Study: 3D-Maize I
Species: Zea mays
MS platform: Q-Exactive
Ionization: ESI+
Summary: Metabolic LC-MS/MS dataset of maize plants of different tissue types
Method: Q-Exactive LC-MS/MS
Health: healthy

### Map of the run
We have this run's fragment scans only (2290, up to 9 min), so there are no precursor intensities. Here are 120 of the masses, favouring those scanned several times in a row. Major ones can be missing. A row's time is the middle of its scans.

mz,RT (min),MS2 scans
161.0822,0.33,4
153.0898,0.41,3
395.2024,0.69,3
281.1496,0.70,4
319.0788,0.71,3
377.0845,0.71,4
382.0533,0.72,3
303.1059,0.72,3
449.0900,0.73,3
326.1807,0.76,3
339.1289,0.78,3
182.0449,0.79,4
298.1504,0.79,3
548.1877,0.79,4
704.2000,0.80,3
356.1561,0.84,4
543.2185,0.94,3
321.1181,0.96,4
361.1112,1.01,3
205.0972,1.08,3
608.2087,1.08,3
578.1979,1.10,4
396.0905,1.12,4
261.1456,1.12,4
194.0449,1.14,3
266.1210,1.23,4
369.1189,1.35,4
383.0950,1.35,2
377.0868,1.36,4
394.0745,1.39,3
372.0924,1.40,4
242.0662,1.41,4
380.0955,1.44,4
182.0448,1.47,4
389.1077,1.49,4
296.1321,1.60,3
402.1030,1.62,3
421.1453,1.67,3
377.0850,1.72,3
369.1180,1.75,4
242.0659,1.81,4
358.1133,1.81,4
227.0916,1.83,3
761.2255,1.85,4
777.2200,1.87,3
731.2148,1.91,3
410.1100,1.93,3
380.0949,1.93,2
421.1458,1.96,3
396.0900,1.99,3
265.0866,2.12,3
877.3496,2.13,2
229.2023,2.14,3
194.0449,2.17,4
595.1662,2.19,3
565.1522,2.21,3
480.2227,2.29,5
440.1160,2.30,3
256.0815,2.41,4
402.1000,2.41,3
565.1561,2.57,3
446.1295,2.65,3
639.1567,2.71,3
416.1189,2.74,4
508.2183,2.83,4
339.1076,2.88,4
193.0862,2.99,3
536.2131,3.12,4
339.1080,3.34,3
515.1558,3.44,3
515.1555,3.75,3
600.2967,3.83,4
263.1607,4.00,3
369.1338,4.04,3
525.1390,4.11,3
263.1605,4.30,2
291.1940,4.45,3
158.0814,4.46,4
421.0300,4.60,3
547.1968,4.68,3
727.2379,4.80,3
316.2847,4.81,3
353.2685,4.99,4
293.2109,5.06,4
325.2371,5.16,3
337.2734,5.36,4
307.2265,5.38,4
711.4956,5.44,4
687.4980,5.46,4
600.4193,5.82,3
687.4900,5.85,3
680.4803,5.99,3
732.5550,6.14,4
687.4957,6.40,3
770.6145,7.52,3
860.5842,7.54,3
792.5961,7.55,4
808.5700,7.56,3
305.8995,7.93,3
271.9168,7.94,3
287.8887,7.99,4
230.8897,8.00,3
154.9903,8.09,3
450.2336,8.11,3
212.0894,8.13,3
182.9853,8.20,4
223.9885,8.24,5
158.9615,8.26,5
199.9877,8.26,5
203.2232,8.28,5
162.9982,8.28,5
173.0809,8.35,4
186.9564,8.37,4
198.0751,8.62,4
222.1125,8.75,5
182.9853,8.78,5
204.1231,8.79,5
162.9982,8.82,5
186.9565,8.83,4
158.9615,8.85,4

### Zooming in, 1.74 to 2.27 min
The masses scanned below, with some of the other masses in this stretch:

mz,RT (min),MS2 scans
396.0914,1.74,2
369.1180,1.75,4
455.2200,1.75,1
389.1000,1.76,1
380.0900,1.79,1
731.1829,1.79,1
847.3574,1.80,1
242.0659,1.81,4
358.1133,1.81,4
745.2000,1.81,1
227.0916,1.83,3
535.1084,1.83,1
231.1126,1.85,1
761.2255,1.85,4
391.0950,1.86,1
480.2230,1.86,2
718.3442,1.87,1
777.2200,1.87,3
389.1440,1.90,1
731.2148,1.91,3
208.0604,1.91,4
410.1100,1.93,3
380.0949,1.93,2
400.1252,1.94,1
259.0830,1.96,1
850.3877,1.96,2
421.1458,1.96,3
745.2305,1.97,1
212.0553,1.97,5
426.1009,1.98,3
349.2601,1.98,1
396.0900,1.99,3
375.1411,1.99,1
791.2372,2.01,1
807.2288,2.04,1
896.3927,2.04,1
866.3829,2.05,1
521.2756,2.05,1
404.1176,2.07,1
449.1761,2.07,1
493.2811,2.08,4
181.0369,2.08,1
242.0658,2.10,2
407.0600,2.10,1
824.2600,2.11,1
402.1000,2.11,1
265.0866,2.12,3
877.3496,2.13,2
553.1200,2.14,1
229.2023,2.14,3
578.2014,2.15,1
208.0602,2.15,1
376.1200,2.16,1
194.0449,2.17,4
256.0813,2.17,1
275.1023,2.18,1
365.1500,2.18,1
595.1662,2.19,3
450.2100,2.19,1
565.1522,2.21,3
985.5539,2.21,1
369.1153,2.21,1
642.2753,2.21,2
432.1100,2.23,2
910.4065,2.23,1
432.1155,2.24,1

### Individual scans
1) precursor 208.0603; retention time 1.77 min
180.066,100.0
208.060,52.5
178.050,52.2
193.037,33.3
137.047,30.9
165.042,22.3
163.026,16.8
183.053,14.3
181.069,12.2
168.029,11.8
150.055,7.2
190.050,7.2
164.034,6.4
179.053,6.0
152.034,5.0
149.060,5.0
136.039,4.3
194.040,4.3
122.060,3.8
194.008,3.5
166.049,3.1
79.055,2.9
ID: The ion is C10H10NO4+. Confidence 1.00.
Fragment ions: 136.039 C7H6NO2+ (C3H4O2 lost); 137.047 C7H7NO2+•; 149.060 C9H9O2+ (CHNO2 lost); 150.055 C8H8NO2+ (C2H2O2 lost); 152.034 C7H6NO3+ (C3H4O lost); 163.026 C8H5NO3+•; 164.034 C8H6NO3+ (C2H4O lost); 165.042 C8H7NO3+•; 168.029 C7H6NO4+ (C3H4 lost); 178.050 C9H8NO3+ (CH2O lost); 180.066 C9H10NO3+ (CO lost); 183.053 C8H9NO4+•; 190.050 C10H8NO3+ (H2O lost); 193.037 C9H7NO4+•; 208.060 C10H10NO4+ (precursor)

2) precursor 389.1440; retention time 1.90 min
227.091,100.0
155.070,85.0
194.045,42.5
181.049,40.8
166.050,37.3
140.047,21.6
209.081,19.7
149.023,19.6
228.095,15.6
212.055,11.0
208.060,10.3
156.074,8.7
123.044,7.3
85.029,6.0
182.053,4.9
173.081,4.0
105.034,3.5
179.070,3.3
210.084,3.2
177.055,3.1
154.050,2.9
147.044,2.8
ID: [M+H]+ of C17H24O10; a weak lead is COc1cc(C(=O)CCOC2OC(CO)C(O)C(O)C2O)cc(OC)c1O or something close to it. Confidence 0.51.
Fragment ions: 85.029 C4H5O2+; 123.044 C7H7O2+; 140.047 C7H8O3+•; 149.023 C8H5O3+; 155.070 C8H11O3+; 173.081 C8H13O4+; 181.049 C9H9O4+; 209.081 C11H13O4+; 227.091 C11H15O5+

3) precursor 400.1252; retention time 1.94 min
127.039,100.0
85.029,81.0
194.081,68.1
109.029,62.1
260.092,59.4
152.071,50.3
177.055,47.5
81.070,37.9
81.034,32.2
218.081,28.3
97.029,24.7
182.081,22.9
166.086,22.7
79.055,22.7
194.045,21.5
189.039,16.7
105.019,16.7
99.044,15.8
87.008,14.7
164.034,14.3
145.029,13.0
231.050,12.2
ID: C17H22NO10+; most likely C17H21NO10 as [M+H]+. No structure assigned. Confidence 0.98.
Ranked candidates for C17H21NO10 [M+H]+: 14% O=C(O)CC(=O)OCC1OC(N2C(=O)C3CC=CCC3C2=O)C(O)C(O)C1O (in silico); 86% none of these
Fragment ions: 79.055 C6H7+; 81.034 C5H5O+; 81.070 C6H9+; 85.029 C4H5O2+; 87.008 C3H3O3+; 97.029 C5H5O2+; 99.044 C5H7O2+; 105.019 C3H5O4+; 109.029 C6H5O2+; 127.039 C6H7O3+; 145.029 C9H5O2+; 152.071 C8H10NO2+; 164.034 C8H6NO3+; 166.086 C9H12NO2+; 177.055 C10H9O3+; 182.081 C9H12NO3+; 189.039 C7H9O6+; 194.045 C9H8NO4+; 194.081 C10H12NO3+; 218.081 C12H12NO3+; 231.050 C9H11O7+; 260.092 C14H14NO4+

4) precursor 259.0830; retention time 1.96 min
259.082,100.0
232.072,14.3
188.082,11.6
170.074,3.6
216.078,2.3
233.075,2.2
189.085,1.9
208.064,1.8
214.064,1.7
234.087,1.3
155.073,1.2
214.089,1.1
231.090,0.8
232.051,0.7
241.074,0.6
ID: Precursor loses HCN to 232.072, HNCO to 216.078. Candidate ion formulas, none certain: C12H11N4O3+, score 0.74. Top candidate: [M+H]+ of C12H10N4O3. Under C12H11N4O3+: assigned product ions: 241.074 C12H9N4O2+, 232.072 C11H10N3O3+, 216.078 C11H10N3O2+, 188.082 C10H10N3O+.

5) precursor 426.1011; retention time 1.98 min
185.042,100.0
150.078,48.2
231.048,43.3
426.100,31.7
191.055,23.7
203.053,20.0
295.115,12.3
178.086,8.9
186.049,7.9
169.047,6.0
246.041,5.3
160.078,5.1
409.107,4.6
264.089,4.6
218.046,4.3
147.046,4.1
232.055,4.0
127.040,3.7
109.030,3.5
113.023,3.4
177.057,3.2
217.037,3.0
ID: C16H21NNaO11+; most likely C16H21NO11 as [M+Na]+. No structure assigned. Confidence 0.92. Class: Organooxygen compounds.
Ranked candidates for C16H21NO11 [M+Na]+: 46% COc1ccc2c(c1OC)OC(OC1OC(CO)C(O)C(O)C1O)C(=O)N2O; 5% COc1ccc2c(c1)OC(O)(C1(O)C(O)OC(CO)C(O)C1O)C(=O)N2OC; 4% COc1cc2c(cc1OC)N(O)C(=O)C(OC1OC(CO)C(O)C(O)C1O)O2 (in silico); 4% COc1c(CO)ccc2c1OC(OC1OC(CO)C(O)C(O)C1O)C(=O)N2O; 41% none of these
Fragment ions: 169.047 C6H10NaO4+; 178.086 C10H12NO2+; 185.042 C6H10NaO5+; 191.055 C7H11O6+; 203.053 C6H12NaO6+; 218.046 C11H8NO4+; 231.048 C7H12NaO7+; 426.100 C16H21NNaO11+ (precursor)

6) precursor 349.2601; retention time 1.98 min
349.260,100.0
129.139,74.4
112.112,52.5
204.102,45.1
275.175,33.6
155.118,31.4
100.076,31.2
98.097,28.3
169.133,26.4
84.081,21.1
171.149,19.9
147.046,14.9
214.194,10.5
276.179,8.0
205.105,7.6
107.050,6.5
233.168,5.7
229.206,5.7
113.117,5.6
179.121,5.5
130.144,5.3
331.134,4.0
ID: Tentative composition C19H33N4O2+. Confidence 0.61.
Ranked candidates for C19H32N4O2 [M+H]+: 9% 8-(4-hydroxyphenyl)-1,5,9,13-tetrazacycloheptadecan-6-one, OC1=NCCCNCCCCNCCCNC(c2ccc(O)cc2)C1 (in silico); 4% 8-(3-hydroxyphenyl)-1,5,9,13-tetrazacycloheptadecan-6-one, O=C1CC(c2cccc(O)c2)NCCCNCCCCNCCCN1; 3% NCCCNCCCCNCCCNC(=O)C=Cc1ccc(O)cc1 (in silico); 84% none of these
Fragment ions: 84.081 C5H10N+; 98.097 C6H12N+; 100.076 C5H10NO+; 107.050 C7H7O+; 112.112 C7H14N+; 129.139 C7H17N2+; 155.118 C8H15N2O+; 169.133 C9H17N2O+; 171.149 C9H19N2O+; 204.102 C12H14NO2+; 275.175 C16H23N2O2+ (C3H10N2 lost); 349.260 C19H33N4O2+ (precursor)

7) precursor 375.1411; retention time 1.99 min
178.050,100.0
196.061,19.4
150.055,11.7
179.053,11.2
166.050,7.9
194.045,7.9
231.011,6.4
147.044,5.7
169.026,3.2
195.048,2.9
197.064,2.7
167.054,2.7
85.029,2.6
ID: The ion is C15H23N2O9+. Confidence 0.99.
Fragment ions: 147.044 C9H7O2+; 150.055 C8H8NO2+; 166.050 C8H8NO3+; 178.050 C9H8NO3+; 194.045 C9H8NO4+; 196.061 C9H10NO4+

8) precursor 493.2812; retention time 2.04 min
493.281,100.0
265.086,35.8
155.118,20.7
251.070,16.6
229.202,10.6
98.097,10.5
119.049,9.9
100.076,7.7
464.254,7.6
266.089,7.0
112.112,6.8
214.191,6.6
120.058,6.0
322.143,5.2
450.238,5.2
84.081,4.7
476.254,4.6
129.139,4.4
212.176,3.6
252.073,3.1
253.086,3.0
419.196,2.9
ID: [M+H]+ of C28H36N4O4; a weak lead is O=C1C2c3cc(ccc3OC2c2ccc(O)cc2)C2CC(O)=NCCCN1CCCCNCCCN2 or something close to it. Confidence 0.52. Class: 2-arylbenzofuran flavonoids.
Ranked candidates for C28H36N4O4 [M+H]+: 35% O=C1C2c3cc(ccc3OC2c2ccc(O)cc2)C2CC(O)=NCCCN1CCCCNCCCN2; 12% O=C1CC2NCCCNCCCCN(CCCN1)C(=O)C=Cc1ccc(O)c(c1)Oc1ccc2cc1; 11% O=C1CC2NCCCNCCCCN(CCCN1)C(=O)C1c3c(cccc32)OC1c1ccc(O)cc1; 6% O=C1CC2NCCCCNCCCN(CCCN1)C(=O)C1c3cc2ccc3OC1c1ccc(O)cc1; 36% none of these
Fragment ions: 84.081 C5H10N+; 98.097 C6H12N+; 100.076 C5H10NO+; 112.112 C7H14N+; 119.049 C8H7O+; 120.058 C8H8O+•; 129.139 C7H17N2+; 155.118 C8H15N2O+; 212.176 C11H22N3O+; 214.191 C11H24N3O+; 229.202 C11H25N4O+; 251.070 C16H11O3+; 253.086 C16H13O3+; 265.086 C17H13O3+; 419.196 C25H27N2O4+ (C3H10N2 lost); 450.238 C26H32N3O4+ (C2H5N lost); 464.254 C27H34N3O4+ (CH3N lost); 476.254 C28H34N3O4+ (NH3 lost); 493.281 C28H37N4O4+ (precursor)

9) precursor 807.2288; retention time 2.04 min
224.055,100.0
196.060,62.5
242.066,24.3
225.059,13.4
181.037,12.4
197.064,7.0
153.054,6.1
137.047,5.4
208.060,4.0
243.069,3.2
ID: The ion is C32H43N2O22+. Confidence 0.93. Class: Organooxygen compounds.
Fragment ions: 153.054 C8H9O3+; 181.037 C8H7NO4+•; 196.060 C9H10NO4+; 208.060 C10H10NO4+; 224.055 C10H10NO5+; 242.066 C10H12NO6+

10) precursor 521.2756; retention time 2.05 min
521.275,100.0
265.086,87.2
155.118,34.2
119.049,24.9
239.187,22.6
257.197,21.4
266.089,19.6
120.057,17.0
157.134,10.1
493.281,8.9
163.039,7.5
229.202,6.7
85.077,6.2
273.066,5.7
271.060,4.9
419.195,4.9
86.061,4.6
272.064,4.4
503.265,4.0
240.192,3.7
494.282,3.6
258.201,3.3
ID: Tentative composition C29H37N4O5+. Confidence 0.63.
Fragment ions: 85.077 C4H9N2+; 86.061 C4H8NO+; 119.049 C8H7O+; 120.057 C8H8O+•; 155.118 C8H15N2O+; 157.134 C8H17N2O+; 163.039 C9H7O3+; 229.202 C11H25N4O+; 239.187 C12H23N4O+; 257.197 C12H25N4O2+; 265.086 C17H13O3+; 273.066 C17H9N2O2+; 493.281 C28H37N4O4+ (CO lost); 503.265 C29H35N4O4+ (H2O lost); 521.275 C29H37N4O5+ (precursor)

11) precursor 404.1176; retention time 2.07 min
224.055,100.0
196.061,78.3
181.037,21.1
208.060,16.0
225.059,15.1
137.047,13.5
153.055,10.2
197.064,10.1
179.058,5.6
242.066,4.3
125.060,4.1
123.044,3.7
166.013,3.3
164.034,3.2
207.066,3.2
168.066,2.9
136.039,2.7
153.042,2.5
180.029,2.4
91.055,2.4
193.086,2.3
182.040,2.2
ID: [M+H]+ of C16H21NO11; a weak lead is COc1ccc2c(c1OC)OC(OC1OC(CO)C(O)C(O)C1O)C(=O)N2O or something close to it. Confidence 0.58. Class: Organooxygen compounds.
Fragment ions: 125.060 C7H9O2+; 137.047 C7H7NO2+•; 153.055 C8H9O3+; 181.037 C8H7NO4+•; 196.061 C9H10NO4+; 208.060 C10H10NO4+; 224.055 C10H10NO5+; 242.066 C10H12NO6+

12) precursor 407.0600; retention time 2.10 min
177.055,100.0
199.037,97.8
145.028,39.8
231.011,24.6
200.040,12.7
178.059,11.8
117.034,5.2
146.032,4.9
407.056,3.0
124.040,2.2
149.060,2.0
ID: C16H16NaO11+; most likely C16H16O11 as [M+Na]+. No structure assigned. Confidence 0.99.
Ranked candidates for C16H16O11 [M+Na]+: 45% 2-Feruloylhydroxycitric acid, COc1cc(C=CC(=O)OC(C(=O)O)C(O)(CC(=O)O)C(=O)O)ccc1O; 55% none of these
Fragment ions: 117.034 C8H5O+; 145.028 C9H5O2+; 177.055 C10H9O3+; 199.037 C10H8NaO3+; 231.011 C6H8NaO8+; 407.056 C16H16NaO11+ (precursor)

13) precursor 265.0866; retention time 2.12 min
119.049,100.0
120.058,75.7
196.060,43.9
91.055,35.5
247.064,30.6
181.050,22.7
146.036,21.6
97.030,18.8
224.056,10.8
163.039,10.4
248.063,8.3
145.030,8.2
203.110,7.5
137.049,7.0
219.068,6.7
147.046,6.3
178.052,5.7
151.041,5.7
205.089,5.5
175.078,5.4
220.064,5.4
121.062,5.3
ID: Tentative composition C17H13O3+. A better scan would help confirm this. Confidence 0.65.
Fragment ions: 91.055 C7H7+; 119.049 C8H7O+; 120.058 C8H8O+•; 146.036 C9H6O2+•; 163.039 C9H7O3+

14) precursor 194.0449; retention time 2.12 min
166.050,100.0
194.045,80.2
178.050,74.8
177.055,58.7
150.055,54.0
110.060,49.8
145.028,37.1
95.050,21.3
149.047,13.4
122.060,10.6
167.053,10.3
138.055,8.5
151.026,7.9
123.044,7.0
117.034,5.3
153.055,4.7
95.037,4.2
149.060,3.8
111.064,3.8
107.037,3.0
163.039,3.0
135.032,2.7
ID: The ion is C9H8NO4+. Confidence 1.00.
Fragment ions: 95.050 C6H7O+ (C3HNO3 lost); 110.060 C6H8NO+ (C3O3 lost); 117.034 C8H5O+ (CH3NO3 lost); 122.060 C7H8NO+ (C2O3 lost); 123.044 C7H7O2+ (C2HNO2 lost); 138.055 C7H8NO2+ (C2O2 lost); 149.047 C8H7NO2+•; 150.055 C8H8NO2+ (CO2 lost); 166.050 C8H8NO3+ (CO lost); 194.045 C9H8NO4+ (precursor)

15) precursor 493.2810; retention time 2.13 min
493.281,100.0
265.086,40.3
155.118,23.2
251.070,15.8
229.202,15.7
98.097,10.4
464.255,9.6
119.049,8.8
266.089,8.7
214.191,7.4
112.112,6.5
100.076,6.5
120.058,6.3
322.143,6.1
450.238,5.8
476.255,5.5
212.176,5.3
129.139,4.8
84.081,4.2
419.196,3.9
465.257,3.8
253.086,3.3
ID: [M+H]+ of C28H36N4O4; a weak lead is O=C1C2c3cc(ccc3OC2c2ccc(O)cc2)C2CC(O)=NCCCN1CCCCNCCCN2 or something close to it. Confidence 0.52. Class: 2-arylbenzofuran flavonoids.
Ranked candidates for C28H36N4O4 [M+H]+: 35% O=C1C2c3cc(ccc3OC2c2ccc(O)cc2)C2CC(O)=NCCCN1CCCCNCCCN2; 12% O=C1CC2NCCCNCCCCN(CCCN1)C(=O)C=Cc1ccc(O)c(c1)Oc1ccc2cc1; 11% O=C1CC2NCCCNCCCCN(CCCN1)C(=O)C1c3c(cccc32)OC1c1ccc(O)cc1; 6% O=C1CC2NCCCCNCCCN(CCCN1)C(=O)C1c3cc2ccc3OC1c1ccc(O)cc1; 36% none of these
Fragment ions: 84.081 C5H10N+; 98.097 C6H12N+; 100.076 C5H10NO+; 112.112 C7H14N+; 119.049 C8H7O+; 120.058 C8H8O+•; 129.139 C7H17N2+; 155.118 C8H15N2O+; 212.176 C11H22N3O+; 214.191 C11H24N3O+; 229.202 C11H25N4O+; 251.070 C16H11O3+; 253.086 C16H13O3+; 265.086 C17H13O3+; 419.196 C25H27N2O4+ (C3H10N2 lost); 450.238 C26H32N3O4+ (C2H5N lost); 464.255 C27H34N3O4+ (CH3N lost); 476.255 C28H34N3O4+ (NH3 lost); 493.281 C28H37N4O4+ (precursor)

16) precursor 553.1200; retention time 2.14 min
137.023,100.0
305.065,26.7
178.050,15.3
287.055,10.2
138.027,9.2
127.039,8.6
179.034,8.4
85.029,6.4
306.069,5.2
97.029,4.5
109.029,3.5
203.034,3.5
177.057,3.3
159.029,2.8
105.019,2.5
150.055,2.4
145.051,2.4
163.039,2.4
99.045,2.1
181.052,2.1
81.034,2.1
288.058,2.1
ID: C24H25O15+; most likely C24H24O15 as [M+H]+. No structure assigned. Confidence 0.96.
Ranked candidates for C24H24O15 [M+H]+: 11% O=C(O)CC(=O)OCC1OC(OC2=C(c3cc(O)c(O)c(O)c3)OC3C=C(O)C=C(O)C3=C2)C(O)C(O)C1O; 3% O=C(CC(=O)OC1OC(CO)C(O)C(O)C1O)OC1=C(c2ccc(O)c(O)c2)OC2C=C(O)C=C(O)C2C1=O; 86% none of these
Fragment ions: 85.029 C4H5O2+; 97.029 C5H5O2+; 127.039 C6H7O3+; 137.023 C7H5O3+; 179.034 C9H7O4+; 305.065 C15H13O7+

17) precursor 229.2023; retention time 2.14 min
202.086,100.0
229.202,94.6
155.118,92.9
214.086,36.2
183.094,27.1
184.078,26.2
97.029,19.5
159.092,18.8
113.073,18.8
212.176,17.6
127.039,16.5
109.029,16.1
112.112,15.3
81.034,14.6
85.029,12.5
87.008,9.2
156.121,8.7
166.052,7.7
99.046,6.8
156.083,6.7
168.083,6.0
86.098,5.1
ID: The ion is C11H25N4O+. A better scan would help confirm this. Much of the strong signal is not assigned to this ion.

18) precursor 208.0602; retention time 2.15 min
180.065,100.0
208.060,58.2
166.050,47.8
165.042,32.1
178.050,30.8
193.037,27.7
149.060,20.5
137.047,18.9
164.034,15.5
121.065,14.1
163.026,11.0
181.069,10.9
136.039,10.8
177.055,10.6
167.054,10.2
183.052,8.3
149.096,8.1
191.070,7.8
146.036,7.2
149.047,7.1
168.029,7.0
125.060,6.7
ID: The ion is C10H10NO4+. Confidence 0.99.
Fragment ions: 121.065 C8H9O+ (C2HNO3 lost); 125.060 C7H9O2+ (C3HNO2 lost); 136.039 C7H6NO2+ (C3H4O2 lost); 137.047 C7H7NO2+•; 149.060 C9H9O2+ (CHNO2 lost); 163.026 C8H5NO3+•; 164.034 C8H6NO3+ (C2H4O lost); 165.042 C8H7NO3+•; 166.050 C8H8NO3+ (C2H2O lost); 168.029 C7H6NO4+ (C3H4 lost); 178.050 C9H8NO3+ (CH2O lost); 180.065 C9H10NO3+ (CO lost); 193.037 C9H7NO4+•; 208.060 C10H10NO4+ (precursor)

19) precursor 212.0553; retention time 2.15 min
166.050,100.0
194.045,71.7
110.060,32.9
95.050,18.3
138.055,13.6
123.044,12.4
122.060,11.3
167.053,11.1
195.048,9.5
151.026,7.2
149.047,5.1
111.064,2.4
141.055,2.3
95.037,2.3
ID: [M+H]+ of C9H9NO5, probably DIMBOA, COc1ccc2c(c1)OC(O)C(=O)N2O. Confidence 0.80. Class: Benzoxazines.
Ranked candidates for C9H9NO5 [M+H]+: 80% DIMBOA, COc1ccc2c(c1)OC(O)C(=O)N2O; 20% none of these
Fragment ions: 95.050 C6H7O+; 110.060 C6H8NO+; 122.060 C7H8NO+ (C2H2O4 lost); 123.044 C7H7O2+ (C2H3NO3 lost); 138.055 C7H8NO2+ (C2H2O3 lost); 166.050 C8H8NO3+ (CH2O2 lost); 194.045 C9H8NO4+ (H2O lost)

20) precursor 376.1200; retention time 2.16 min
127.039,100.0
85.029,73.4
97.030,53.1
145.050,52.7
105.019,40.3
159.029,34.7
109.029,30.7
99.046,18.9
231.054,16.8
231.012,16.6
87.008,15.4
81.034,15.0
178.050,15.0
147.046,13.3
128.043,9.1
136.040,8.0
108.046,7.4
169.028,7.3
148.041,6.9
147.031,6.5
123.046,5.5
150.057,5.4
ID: Low-mass fragments fit 127.039 C6H7O3+, 109.029 C6H5O2+, 105.019 C3H5O4+, 87.008 C3H3O3+, 85.029 C4H5O2+, 81.034 C5H5O+.

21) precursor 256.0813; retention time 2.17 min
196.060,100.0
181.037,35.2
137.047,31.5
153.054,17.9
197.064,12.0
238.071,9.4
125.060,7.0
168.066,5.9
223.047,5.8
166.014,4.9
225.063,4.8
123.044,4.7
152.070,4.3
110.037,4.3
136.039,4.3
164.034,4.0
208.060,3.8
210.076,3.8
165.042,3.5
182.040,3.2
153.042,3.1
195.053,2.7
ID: C11H14NO6+; most likely C11H13NO6 as [M+H]+. No structure assigned. Confidence 0.98.
Fragment ions: 123.044 C7H7O2+; 125.060 C7H9O2+; 136.039 C7H6NO2+; 137.047 C7H7NO2+•; 152.070 C8H10NO2+; 153.054 C8H9O3+; 166.014 C7H4NO4+ (C4H10O2 lost); 168.066 C8H10NO3+ (C3H4O3 lost); 181.037 C8H7NO4+•; 196.060 C9H10NO4+ (C2H4O2 lost); 238.071 C11H12NO5+ (H2O lost)

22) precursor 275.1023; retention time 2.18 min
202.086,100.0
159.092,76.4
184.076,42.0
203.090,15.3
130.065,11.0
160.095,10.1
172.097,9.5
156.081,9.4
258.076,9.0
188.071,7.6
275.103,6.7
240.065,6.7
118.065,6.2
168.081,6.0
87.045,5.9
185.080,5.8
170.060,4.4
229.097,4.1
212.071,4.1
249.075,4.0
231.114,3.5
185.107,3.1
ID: Level 4: C14H14N2O4 | [M+H]+.
Fragment ions: 87.045 C4H7O2+; 118.065 C8H8N+; 130.065 C9H8N+; 156.081 C11H10N+; 159.092 C10H11N2+; 168.081 C12H10N+; 170.060 C11H8NO+; 184.076 C12H10NO+ (C2H5NO3 lost); 188.071 C11H10NO2+ (C3H5NO2 lost); 202.086 C12H12NO2+ (C2H3NO2 lost); 212.071 C13H10NO2+ (CH5NO2 lost); 229.097 C13H13N2O2+ (CH2O2 lost); 240.065 C14H10NO3+ (H2O + NH3 lost); 258.076 C14H12NO4+ (NH3 lost); 275.103 C14H15N2O4+ (precursor)

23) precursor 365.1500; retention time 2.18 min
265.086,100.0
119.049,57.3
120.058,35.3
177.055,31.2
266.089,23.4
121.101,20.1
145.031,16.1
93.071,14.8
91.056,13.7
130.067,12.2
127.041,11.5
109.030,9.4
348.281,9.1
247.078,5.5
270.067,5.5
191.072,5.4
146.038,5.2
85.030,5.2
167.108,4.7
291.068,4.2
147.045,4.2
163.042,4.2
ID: Tentative composition C21H21N2O4+. Confidence 0.60.
Fragment ions: 119.049 C8H7O+; 120.058 C8H8O+•; 121.101 C9H13+; 147.045 C9H7O2+; 177.055 C10H9O3+; 265.086 C17H13O3+

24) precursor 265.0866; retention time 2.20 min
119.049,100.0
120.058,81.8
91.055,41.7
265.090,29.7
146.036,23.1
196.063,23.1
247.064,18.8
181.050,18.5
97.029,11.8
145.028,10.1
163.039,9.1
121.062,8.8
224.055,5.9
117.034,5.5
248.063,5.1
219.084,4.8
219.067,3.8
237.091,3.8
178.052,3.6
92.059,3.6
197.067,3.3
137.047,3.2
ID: The ion is C17H13O3+. A better scan would help confirm this. Confidence 0.93.
Fragment ions: 91.055 C7H7+; 97.029 C5H5O2+; 117.034 C8H5O+; 119.049 C8H7O+; 120.058 C8H8O+•; 145.028 C9H5O2+; 146.036 C9H6O2+•; 163.039 C9H7O3+

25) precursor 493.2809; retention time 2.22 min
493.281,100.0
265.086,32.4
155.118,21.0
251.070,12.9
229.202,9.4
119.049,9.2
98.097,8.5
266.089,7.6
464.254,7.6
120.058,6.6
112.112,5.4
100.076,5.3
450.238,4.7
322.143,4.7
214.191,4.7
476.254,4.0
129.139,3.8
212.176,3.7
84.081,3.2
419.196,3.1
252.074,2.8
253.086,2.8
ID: [M+H]+ of C28H36N4O4; a weak lead is O=C1C2c3cc(ccc3OC2c2ccc(O)cc2)C2CC(O)=NCCCN1CCCCNCCCN2 or something close to it. Confidence 0.52. Class: 2-arylbenzofuran flavonoids.
Ranked candidates for C28H36N4O4 [M+H]+: 35% O=C1C2c3cc(ccc3OC2c2ccc(O)cc2)C2CC(O)=NCCCN1CCCCNCCCN2; 12% O=C1CC2NCCCNCCCCN(CCCN1)C(=O)C=Cc1ccc(O)c(c1)Oc1ccc2cc1; 11% O=C1CC2NCCCNCCCCN(CCCN1)C(=O)C1c3c(cccc32)OC1c1ccc(O)cc1; 6% O=C1CC2NCCCCNCCCN(CCCN1)C(=O)C1c3cc2ccc3OC1c1ccc(O)cc1; 36% none of these
Fragment ions: 84.081 C5H10N+; 98.097 C6H12N+; 100.076 C5H10NO+; 112.112 C7H14N+; 119.049 C8H7O+; 120.058 C8H8O+•; 129.139 C7H17N2+; 155.118 C8H15N2O+; 212.176 C11H22N3O+; 214.191 C11H24N3O+; 229.202 C11H25N4O+; 251.070 C16H11O3+; 253.086 C16H13O3+; 265.086 C17H13O3+; 322.143 C18H18N4O2+•; 419.196 C25H27N2O4+ (C3H10N2 lost); 450.238 C26H32N3O4+ (C2H5N lost); 464.254 C27H34N3O4+ (CH3N lost); 476.254 C28H34N3O4+ (NH3 lost); 493.281 C28H37N4O4+ (precursor)

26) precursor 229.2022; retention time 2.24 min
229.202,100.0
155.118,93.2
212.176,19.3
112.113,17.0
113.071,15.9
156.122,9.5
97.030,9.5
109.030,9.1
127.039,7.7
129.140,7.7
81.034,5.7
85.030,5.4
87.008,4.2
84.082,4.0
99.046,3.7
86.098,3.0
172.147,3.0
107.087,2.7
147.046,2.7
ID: C11H25N4O+; most likely C11H24N4O as [M+H]+. No structure assigned. Confidence 0.91.
Ranked candidates for C11H24N4O [M+H]+: 15% N-(3-aminopropyl)-N'-(3-isocyanatopropyl)butane-1,4-diamine, NCCCNCCCCNCCCN=C=O; 12% NCCCNCCCCN1CCCNC1=O (in silico); 3% O=C1NCCCNCCCCNCCCN1 (in silico); 70% none of these
Fragment ions: 81.034 C5H5O+; 112.113 C7H14N+; 113.071 C5H9N2O+; 155.118 C8H15N2O+ (C3H10N2 lost); 212.176 C11H22N3O+ (NH3 lost); 229.202 C11H25N4O+ (precursor)

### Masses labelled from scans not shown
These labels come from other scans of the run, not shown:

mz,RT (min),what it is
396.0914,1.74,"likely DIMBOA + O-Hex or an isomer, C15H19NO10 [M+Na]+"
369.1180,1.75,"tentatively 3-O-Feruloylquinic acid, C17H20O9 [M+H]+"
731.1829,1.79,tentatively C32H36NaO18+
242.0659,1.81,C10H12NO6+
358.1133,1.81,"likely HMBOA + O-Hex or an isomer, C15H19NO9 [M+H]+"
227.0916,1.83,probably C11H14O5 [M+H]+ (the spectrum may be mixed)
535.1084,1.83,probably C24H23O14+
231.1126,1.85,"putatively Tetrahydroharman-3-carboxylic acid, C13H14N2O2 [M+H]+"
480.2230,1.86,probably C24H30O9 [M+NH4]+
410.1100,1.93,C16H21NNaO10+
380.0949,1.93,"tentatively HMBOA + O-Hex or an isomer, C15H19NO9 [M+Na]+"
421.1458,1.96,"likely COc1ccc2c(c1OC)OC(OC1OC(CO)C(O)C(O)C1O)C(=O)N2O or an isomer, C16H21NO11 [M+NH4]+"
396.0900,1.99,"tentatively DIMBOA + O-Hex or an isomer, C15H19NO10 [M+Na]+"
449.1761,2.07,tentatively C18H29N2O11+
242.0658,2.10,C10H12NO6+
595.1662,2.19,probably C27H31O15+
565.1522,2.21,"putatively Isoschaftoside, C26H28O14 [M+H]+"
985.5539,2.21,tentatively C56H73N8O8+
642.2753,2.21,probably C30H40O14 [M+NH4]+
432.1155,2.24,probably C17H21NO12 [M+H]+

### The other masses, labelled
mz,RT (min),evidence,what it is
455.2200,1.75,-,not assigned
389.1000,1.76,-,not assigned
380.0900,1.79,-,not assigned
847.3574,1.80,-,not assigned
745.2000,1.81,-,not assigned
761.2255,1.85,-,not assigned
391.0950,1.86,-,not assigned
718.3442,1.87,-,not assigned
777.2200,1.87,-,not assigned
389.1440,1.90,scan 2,"tentatively COc1cc(C(=O)CCOC2OC(CO)C(O)C(O)C2O)cc(OC)c1O or an isomer, C17H24O10 [M+H]+"
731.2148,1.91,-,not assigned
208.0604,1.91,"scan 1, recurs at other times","C10H10NO4+ (perhaps background, or a peak's tail)"
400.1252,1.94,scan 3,probably C17H21NO10 [M+H]+
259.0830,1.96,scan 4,not assigned
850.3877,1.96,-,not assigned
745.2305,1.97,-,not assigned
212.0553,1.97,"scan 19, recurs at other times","likely DIMBOA, C9H9NO5 [M+H]+ (perhaps background, or a peak's tail)"
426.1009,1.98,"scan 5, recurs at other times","probably C16H21NO11 [M+Na]+ (perhaps background, or a peak's tail)"
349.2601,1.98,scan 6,tentatively C19H33N4O2+
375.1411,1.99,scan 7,C15H23N2O9+
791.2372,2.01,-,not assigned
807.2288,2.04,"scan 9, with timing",probably [2M+H]+ of the molecule that gives 421.1458 (C16H21NO11)
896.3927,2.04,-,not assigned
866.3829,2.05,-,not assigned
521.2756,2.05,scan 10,tentatively C29H37N4O5+
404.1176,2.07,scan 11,"tentatively COc1ccc2c(c1OC)OC(OC1OC(CO)C(O)C(O)C1O)C(=O)N2O or an isomer, C16H21NO11 [M+H]+"
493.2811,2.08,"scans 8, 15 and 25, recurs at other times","tentatively O=C1C2c3cc(ccc3OC2c2ccc(O)cc2)C2CC(O)=NCCCN1CCCCNCCCN2 or an isomer, C28H36N4O4 [M+H]+ (perhaps background, or a peak's tail)"
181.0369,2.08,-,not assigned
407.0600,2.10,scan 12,probably C16H16O11 [M+Na]+
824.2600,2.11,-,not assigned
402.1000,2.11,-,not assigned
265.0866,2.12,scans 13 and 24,tentatively C17H13O3+
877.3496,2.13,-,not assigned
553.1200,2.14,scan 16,probably C24H24O15 [M+H]+
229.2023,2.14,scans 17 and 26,probably C11H24N4O [M+H]+
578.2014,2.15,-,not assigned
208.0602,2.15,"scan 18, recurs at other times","C10H10NO4+ (perhaps background, or a peak's tail)"
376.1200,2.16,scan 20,not assigned
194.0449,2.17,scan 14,C9H8NO4+
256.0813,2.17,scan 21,probably C11H13NO6 [M+H]+
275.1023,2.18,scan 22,probably C14H14N2O4 [M+H]+
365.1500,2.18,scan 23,tentatively C21H21N2O4+
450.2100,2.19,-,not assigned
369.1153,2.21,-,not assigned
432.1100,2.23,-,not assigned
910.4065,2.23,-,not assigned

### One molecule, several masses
- At 1.96 min, 2 masses probably come from one molecule, likely COc1ccc2c(c1OC)OC(OC1OC(CO)C(O)C(O)C1O)C(=O)N2O or an isomer (C16H21NO11): 421.1458 [M+NH4]+ and 807.2288 [2M+H]+.